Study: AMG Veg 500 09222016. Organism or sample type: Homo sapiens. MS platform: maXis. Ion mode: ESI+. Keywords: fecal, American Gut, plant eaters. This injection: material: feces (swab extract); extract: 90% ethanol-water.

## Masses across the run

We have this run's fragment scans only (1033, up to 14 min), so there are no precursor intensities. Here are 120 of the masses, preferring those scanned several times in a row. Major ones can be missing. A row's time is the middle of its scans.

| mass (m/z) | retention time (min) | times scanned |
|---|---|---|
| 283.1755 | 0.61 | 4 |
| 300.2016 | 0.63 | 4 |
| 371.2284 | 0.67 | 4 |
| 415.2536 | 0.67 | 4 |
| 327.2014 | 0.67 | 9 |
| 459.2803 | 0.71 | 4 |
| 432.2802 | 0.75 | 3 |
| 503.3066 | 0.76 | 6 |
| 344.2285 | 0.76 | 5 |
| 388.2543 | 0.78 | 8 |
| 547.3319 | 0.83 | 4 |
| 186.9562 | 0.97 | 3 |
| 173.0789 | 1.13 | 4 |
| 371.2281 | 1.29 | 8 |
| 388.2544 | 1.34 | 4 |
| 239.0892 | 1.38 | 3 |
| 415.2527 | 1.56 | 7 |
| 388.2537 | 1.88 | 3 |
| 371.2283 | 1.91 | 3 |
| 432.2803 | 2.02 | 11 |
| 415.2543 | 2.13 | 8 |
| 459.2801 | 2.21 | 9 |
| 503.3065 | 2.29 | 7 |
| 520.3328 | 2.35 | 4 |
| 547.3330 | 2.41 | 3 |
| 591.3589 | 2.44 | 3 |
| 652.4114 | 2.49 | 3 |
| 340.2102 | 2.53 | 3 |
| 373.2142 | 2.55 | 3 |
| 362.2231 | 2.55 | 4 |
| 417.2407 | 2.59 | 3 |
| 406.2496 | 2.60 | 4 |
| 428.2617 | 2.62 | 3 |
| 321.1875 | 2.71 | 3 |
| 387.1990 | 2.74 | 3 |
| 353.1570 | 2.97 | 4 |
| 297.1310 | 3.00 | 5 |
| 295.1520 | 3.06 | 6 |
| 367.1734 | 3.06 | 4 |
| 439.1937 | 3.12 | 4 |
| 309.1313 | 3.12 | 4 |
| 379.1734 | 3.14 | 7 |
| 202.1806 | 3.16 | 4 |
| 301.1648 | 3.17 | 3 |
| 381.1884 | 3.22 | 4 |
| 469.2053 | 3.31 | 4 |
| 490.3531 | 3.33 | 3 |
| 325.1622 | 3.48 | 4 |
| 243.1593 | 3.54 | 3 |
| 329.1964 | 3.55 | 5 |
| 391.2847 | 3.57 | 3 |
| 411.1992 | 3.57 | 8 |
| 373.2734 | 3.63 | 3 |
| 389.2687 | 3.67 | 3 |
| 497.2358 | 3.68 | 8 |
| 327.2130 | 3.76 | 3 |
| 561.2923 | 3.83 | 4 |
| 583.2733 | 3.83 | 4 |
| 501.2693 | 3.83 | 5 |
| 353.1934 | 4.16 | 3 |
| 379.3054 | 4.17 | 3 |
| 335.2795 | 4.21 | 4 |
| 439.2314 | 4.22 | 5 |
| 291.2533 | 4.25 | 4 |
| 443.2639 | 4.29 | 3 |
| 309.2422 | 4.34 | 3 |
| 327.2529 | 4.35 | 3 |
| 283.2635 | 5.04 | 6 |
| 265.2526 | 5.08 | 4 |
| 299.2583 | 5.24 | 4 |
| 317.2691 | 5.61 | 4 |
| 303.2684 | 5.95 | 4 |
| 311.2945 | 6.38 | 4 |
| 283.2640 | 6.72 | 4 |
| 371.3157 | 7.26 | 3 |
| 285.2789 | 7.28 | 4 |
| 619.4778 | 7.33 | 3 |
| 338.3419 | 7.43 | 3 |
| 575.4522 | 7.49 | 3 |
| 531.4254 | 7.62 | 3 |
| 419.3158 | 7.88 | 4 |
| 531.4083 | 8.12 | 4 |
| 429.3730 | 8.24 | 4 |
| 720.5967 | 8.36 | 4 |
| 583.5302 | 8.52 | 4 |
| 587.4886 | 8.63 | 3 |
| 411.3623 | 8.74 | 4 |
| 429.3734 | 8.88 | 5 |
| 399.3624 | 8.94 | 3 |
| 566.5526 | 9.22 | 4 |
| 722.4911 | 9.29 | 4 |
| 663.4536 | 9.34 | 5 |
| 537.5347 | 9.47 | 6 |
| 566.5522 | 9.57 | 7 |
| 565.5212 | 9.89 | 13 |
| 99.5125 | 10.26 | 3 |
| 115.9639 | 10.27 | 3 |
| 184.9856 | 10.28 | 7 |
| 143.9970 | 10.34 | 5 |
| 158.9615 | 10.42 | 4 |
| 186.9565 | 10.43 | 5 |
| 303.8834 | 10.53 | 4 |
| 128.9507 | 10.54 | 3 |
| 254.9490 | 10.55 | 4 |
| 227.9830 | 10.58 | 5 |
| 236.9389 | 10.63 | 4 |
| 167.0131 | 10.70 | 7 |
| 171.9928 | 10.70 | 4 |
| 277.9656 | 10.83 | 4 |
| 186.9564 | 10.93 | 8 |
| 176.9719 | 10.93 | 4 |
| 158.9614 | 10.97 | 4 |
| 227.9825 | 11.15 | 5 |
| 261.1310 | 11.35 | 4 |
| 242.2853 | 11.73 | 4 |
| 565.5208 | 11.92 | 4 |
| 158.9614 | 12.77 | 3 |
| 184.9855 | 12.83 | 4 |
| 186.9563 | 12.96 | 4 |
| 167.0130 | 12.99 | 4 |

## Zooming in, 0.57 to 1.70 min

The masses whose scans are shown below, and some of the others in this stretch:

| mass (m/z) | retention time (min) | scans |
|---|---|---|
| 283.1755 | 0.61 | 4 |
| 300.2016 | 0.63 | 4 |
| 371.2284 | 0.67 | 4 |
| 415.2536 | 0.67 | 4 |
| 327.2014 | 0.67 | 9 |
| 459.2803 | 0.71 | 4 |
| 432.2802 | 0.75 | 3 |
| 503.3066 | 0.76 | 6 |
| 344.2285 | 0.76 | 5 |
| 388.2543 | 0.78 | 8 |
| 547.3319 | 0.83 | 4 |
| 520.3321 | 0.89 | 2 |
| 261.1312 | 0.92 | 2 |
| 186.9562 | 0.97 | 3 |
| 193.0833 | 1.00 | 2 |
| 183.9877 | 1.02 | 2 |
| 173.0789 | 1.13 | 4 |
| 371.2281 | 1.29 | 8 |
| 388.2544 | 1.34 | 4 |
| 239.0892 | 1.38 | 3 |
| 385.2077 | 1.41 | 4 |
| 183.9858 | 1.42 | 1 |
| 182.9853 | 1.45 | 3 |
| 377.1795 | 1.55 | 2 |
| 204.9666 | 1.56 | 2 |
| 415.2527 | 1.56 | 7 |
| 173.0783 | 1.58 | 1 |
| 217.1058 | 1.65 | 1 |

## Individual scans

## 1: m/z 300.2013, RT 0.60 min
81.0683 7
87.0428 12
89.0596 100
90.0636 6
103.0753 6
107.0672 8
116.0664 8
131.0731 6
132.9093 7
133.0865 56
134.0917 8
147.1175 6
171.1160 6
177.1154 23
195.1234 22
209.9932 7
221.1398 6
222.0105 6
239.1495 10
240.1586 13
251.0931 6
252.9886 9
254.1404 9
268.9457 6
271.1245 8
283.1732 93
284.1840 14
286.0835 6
[M+NH4]+ of C12H26O7; best candidate, uncertain: Hexaethylene glycol, OCCOCCOCCOCCOCCOCCO. A better scan would help confirm this.
Ranked candidates for C12H26O7 [M+NH4]+: 54% Hexaethylene glycol, OCCOCCOCCOCCOCCOCCO; 46% none of these

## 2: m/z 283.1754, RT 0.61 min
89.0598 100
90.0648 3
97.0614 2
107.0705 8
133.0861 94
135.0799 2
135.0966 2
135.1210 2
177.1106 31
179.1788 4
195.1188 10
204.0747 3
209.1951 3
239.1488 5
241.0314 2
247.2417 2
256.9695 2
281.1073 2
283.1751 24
Appears at about the same time as scan 1, and together they fit one molecule, C12H26O7, as [M+NH4]+ there and [M+H]+ here. Putatively Hexaethylene glycol (C12H26O7, [M+H]+): OCCOCCOCCOCCOCCOCCO Stereochemistry is not determined. Class: Organic oxygen compounds / Organooxygen compounds.

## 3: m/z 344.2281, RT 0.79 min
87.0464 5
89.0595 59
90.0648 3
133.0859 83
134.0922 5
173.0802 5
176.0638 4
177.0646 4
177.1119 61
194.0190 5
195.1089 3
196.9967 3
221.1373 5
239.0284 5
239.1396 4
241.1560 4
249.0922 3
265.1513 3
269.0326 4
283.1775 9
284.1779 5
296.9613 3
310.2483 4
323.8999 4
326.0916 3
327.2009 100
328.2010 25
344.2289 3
heptaethylene glycol, OCCOCCOCCOCCOCCOCCOCCO or a close isomer (C14H30O8, [M+NH4]+). Class: Organooxygen compounds.
Ranked candidates for C14H30O8 [M+NH4]+: 46% heptaethylene glycol, OCCOCCOCCOCCOCCOCCOCCO; 54% none of these

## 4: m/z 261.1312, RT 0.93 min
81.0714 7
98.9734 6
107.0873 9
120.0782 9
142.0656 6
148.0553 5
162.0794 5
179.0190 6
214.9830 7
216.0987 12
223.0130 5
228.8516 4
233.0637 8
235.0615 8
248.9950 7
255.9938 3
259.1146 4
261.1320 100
The ion is C10H22NaO6+. Another ion of the same compound would help confirm this.

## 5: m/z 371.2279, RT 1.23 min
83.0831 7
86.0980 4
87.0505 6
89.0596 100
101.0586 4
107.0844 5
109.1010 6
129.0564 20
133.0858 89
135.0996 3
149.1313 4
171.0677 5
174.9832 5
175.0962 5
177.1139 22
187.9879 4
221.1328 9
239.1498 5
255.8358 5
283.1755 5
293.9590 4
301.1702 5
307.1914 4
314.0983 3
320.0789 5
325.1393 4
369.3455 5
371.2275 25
Tentative composition C16H35O9+.

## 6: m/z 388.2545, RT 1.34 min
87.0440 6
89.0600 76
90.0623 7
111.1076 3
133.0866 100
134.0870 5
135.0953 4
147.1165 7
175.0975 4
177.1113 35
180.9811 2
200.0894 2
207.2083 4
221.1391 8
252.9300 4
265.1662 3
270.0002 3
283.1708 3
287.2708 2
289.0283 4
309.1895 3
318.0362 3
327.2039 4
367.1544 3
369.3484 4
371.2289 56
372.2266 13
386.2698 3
Likely Octaethylene glycol, OCCOCCOCCOCCOCCOCCOCCOCCO (C16H34O9, [M+NH4]+). Class: Organooxygen compounds.
Ranked candidates for C16H34O9 [M+NH4]+: 88% Octaethylene glycol, OCCOCCOCCOCCOCCOCCOCCOCCO; 12% none of these

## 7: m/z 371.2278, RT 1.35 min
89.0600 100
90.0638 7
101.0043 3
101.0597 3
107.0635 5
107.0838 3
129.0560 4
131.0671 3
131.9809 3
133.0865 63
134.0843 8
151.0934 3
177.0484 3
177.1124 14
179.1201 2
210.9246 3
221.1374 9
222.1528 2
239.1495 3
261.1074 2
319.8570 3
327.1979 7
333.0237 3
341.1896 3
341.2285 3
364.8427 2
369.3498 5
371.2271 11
Comes out with scan 6, and together they fit one molecule, C16H34O9, as [M+NH4]+ there and [M+H]+ here. Likely Octaethylene glycol, OCCOCCOCCOCCOCCOCCOCCOCCO (C16H34O9, [M+H]+). Class: Organooxygen compounds.
Ranked candidates for C16H34O9 [M+H]+: 87% Octaethylene glycol, OCCOCCOCCOCCOCCOCCOCCOCCO; 13% none of these

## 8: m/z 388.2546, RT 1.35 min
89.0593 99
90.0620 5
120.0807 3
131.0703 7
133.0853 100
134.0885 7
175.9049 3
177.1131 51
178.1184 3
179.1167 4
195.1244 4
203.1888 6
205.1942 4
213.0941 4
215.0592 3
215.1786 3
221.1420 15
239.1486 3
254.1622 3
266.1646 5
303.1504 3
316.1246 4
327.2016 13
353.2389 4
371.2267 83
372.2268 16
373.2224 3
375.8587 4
Fragment formulas: 371.2267 C16H35O9+, 327.2016 C14H31O8+, 177.1131 C8H17O4+, 133.0853 C6H13O3+, 131.0703 C6H11O3+, 89.0593 C4H9O2+. Likely Octaethylene glycol, OCCOCCOCCOCCOCCOCCOCCOCCO (C16H34O9, [M+NH4]+).
Ranked candidates for C16H34O9 [M+NH4]+: 88% Octaethylene glycol, OCCOCCOCCOCCOCCOCCOCCOCCO; 12% none of these

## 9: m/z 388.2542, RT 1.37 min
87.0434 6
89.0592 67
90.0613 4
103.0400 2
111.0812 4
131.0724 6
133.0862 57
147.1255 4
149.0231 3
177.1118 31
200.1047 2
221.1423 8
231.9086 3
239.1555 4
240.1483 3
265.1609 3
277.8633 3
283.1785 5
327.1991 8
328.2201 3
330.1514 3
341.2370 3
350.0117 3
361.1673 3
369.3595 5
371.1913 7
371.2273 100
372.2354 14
Likely Octaethylene glycol, OCCOCCOCCOCCOCCOCCOCCOCCO (C16H34O9, [M+NH4]+). Class: Organooxygen compounds.
Ranked candidates for C16H34O9 [M+NH4]+: 89% Octaethylene glycol, OCCOCCOCCOCCOCCOCCOCCOCCO; 11% none of these

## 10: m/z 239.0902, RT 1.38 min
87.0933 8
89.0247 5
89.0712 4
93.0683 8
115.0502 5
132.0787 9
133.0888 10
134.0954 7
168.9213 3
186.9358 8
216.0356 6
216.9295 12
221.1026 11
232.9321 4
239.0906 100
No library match. Formula: undetermined. Fragments with one fitting formula: 115.0502 C4H7N2O2+, 89.0712 C3H9N2O+.

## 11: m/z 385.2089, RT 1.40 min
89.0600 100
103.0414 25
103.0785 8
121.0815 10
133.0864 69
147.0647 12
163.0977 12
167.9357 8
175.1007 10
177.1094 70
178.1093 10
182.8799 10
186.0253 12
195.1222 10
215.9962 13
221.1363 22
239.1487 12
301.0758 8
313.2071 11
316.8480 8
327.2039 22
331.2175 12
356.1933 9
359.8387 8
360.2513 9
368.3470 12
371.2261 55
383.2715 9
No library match. Formula: undetermined. Fragments with one fitting formula: 163.0977 C8H11N4+, 133.0864 C6H13O3+, 89.0600 C4H9O2+.

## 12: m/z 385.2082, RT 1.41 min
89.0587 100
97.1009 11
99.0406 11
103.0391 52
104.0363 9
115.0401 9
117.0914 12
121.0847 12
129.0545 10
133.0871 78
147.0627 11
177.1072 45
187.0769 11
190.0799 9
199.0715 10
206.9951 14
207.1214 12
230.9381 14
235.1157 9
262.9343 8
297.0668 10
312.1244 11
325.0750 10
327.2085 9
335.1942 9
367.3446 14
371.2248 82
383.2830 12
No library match. Formula: undetermined. Fragments with one fitting formula: 129.0545 C6H9O3+, 117.0914 C6H13O2+, 103.0391 C4H7O3+, 97.1009 C7H13+.

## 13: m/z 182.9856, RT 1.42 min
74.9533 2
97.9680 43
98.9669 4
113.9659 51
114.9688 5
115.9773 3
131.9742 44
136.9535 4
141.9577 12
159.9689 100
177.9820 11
Reads as inorganic or metal-containing ion.

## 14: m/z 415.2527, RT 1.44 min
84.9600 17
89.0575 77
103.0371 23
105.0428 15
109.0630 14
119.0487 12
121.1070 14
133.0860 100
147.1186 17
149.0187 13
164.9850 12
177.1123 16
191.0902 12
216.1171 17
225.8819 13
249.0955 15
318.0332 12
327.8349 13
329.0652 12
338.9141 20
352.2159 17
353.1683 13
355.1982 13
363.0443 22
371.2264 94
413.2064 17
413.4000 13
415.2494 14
The ion is C18H39O10+. A better scan would help confirm this. Much of the strong signal is not assigned to this ion.

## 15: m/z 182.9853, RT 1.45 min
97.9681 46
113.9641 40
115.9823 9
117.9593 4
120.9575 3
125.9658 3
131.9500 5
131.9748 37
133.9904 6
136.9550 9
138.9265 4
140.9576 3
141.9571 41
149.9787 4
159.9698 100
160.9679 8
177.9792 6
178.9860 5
Reads as inorganic or metal-containing ion.

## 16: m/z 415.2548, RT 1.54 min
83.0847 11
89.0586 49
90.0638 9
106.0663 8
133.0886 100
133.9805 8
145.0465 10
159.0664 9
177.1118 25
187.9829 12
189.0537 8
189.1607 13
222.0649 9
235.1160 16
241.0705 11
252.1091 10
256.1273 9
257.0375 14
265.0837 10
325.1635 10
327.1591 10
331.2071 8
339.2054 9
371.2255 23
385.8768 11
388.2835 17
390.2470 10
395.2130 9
Tentative composition C18H39O10+. Much of the strong signal is not assigned to this ion.

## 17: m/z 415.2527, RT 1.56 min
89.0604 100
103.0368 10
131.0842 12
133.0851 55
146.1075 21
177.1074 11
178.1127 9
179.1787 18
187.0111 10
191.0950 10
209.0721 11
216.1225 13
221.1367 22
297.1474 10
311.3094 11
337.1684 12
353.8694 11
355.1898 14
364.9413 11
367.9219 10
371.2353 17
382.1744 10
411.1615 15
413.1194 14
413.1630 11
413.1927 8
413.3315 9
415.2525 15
The ion is C18H39O10+. A better scan would help confirm this.

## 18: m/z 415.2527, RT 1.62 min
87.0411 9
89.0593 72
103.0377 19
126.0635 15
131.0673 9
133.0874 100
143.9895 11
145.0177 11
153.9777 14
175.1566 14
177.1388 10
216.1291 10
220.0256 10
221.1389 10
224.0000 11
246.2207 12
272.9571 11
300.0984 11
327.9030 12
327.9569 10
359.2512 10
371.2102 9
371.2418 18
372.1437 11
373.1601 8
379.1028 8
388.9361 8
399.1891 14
Tentative composition C18H39O10+. Much of the strong signal is not assigned to this ion.

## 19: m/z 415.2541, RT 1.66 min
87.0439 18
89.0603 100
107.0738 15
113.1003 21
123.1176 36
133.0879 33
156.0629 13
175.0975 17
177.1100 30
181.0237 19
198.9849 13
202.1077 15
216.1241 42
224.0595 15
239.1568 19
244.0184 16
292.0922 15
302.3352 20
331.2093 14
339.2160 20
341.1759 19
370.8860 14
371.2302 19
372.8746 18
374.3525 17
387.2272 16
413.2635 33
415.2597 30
Assigned ions: 123.1176 C9H15+, 89.0603 C4H9O2+, 87.0439 C4H7O2+. Likely Nonaethylene glycol, OCCOCCOCCOCCOCCOCCOCCOCCOCCO (C18H38O10, [M+H]+). Much of the strong signal is not assigned to this ion.

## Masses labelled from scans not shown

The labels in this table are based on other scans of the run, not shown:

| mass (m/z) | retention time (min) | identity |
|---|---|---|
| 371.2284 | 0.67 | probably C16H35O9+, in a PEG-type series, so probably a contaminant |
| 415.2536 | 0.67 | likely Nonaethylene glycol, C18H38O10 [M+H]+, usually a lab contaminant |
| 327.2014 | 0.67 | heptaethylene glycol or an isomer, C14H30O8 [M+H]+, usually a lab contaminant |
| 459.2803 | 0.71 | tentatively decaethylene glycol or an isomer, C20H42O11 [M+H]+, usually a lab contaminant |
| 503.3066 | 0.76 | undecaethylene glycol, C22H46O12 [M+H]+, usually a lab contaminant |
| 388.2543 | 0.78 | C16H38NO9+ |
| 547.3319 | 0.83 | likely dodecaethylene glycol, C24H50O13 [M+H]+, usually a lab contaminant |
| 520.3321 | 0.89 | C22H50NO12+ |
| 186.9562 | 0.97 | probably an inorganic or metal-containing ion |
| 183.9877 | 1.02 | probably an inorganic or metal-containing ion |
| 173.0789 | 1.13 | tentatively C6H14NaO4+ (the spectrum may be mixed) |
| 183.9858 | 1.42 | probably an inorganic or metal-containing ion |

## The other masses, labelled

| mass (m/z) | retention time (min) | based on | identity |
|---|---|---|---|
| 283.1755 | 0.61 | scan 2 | putatively Hexaethylene glycol, C12H26O7 [M+H]+, usually a lab contaminant |
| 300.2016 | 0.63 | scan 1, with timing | probably [M+NH4]+ of the molecule that gives 283.1755 (putatively Hexaethylene glycol), usually a lab contaminant |
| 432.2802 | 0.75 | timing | probably [M+NH4]+ of the molecule that gives 415.2536 (likely Nonaethylene glycol), usually a lab contaminant |
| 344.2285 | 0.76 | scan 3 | heptaethylene glycol or an isomer, C14H30O8 [M+NH4]+, usually a lab contaminant |
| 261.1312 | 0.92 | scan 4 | probably C10H22NaO6+ |
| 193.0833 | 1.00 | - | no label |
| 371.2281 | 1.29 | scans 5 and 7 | likely Octaethylene glycol, C16H34O9 [M+H]+, usually a lab contaminant |
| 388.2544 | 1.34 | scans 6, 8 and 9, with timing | probably [M+NH4]+ of the molecule that gives 371.2281 (likely Octaethylene glycol), usually a lab contaminant |
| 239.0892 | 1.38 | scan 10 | no label |
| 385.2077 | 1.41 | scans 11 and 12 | no label |
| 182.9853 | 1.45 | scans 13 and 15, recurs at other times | probably an inorganic or metal-containing ion (perhaps background, or a peak's tail) |
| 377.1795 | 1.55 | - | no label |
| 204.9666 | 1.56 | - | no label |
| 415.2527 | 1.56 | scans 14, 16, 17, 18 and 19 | likely Nonaethylene glycol, C18H38O10 [M+H]+ (the spectrum may be mixed), usually a lab contaminant |
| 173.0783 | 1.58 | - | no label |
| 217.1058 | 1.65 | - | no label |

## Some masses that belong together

- At 0.61 min, 2 masses probably come from one molecule, putatively Hexaethylene glycol (C12H26O7), usually a lab contaminant: 283.1755 [M+H]+ and 300.2016 [M+NH4]+.
- At 0.67 min, 2 masses probably come from one molecule, likely Nonaethylene glycol (C18H38O10), usually a lab contaminant: 415.2536 [M+H]+ and 432.2802 [M+NH4]+.
- At 1.29 min, 2 masses probably come from one molecule, likely Octaethylene glycol (C16H34O9), usually a lab contaminant: 371.2281 [M+H]+ and 388.2544 [M+NH4]+.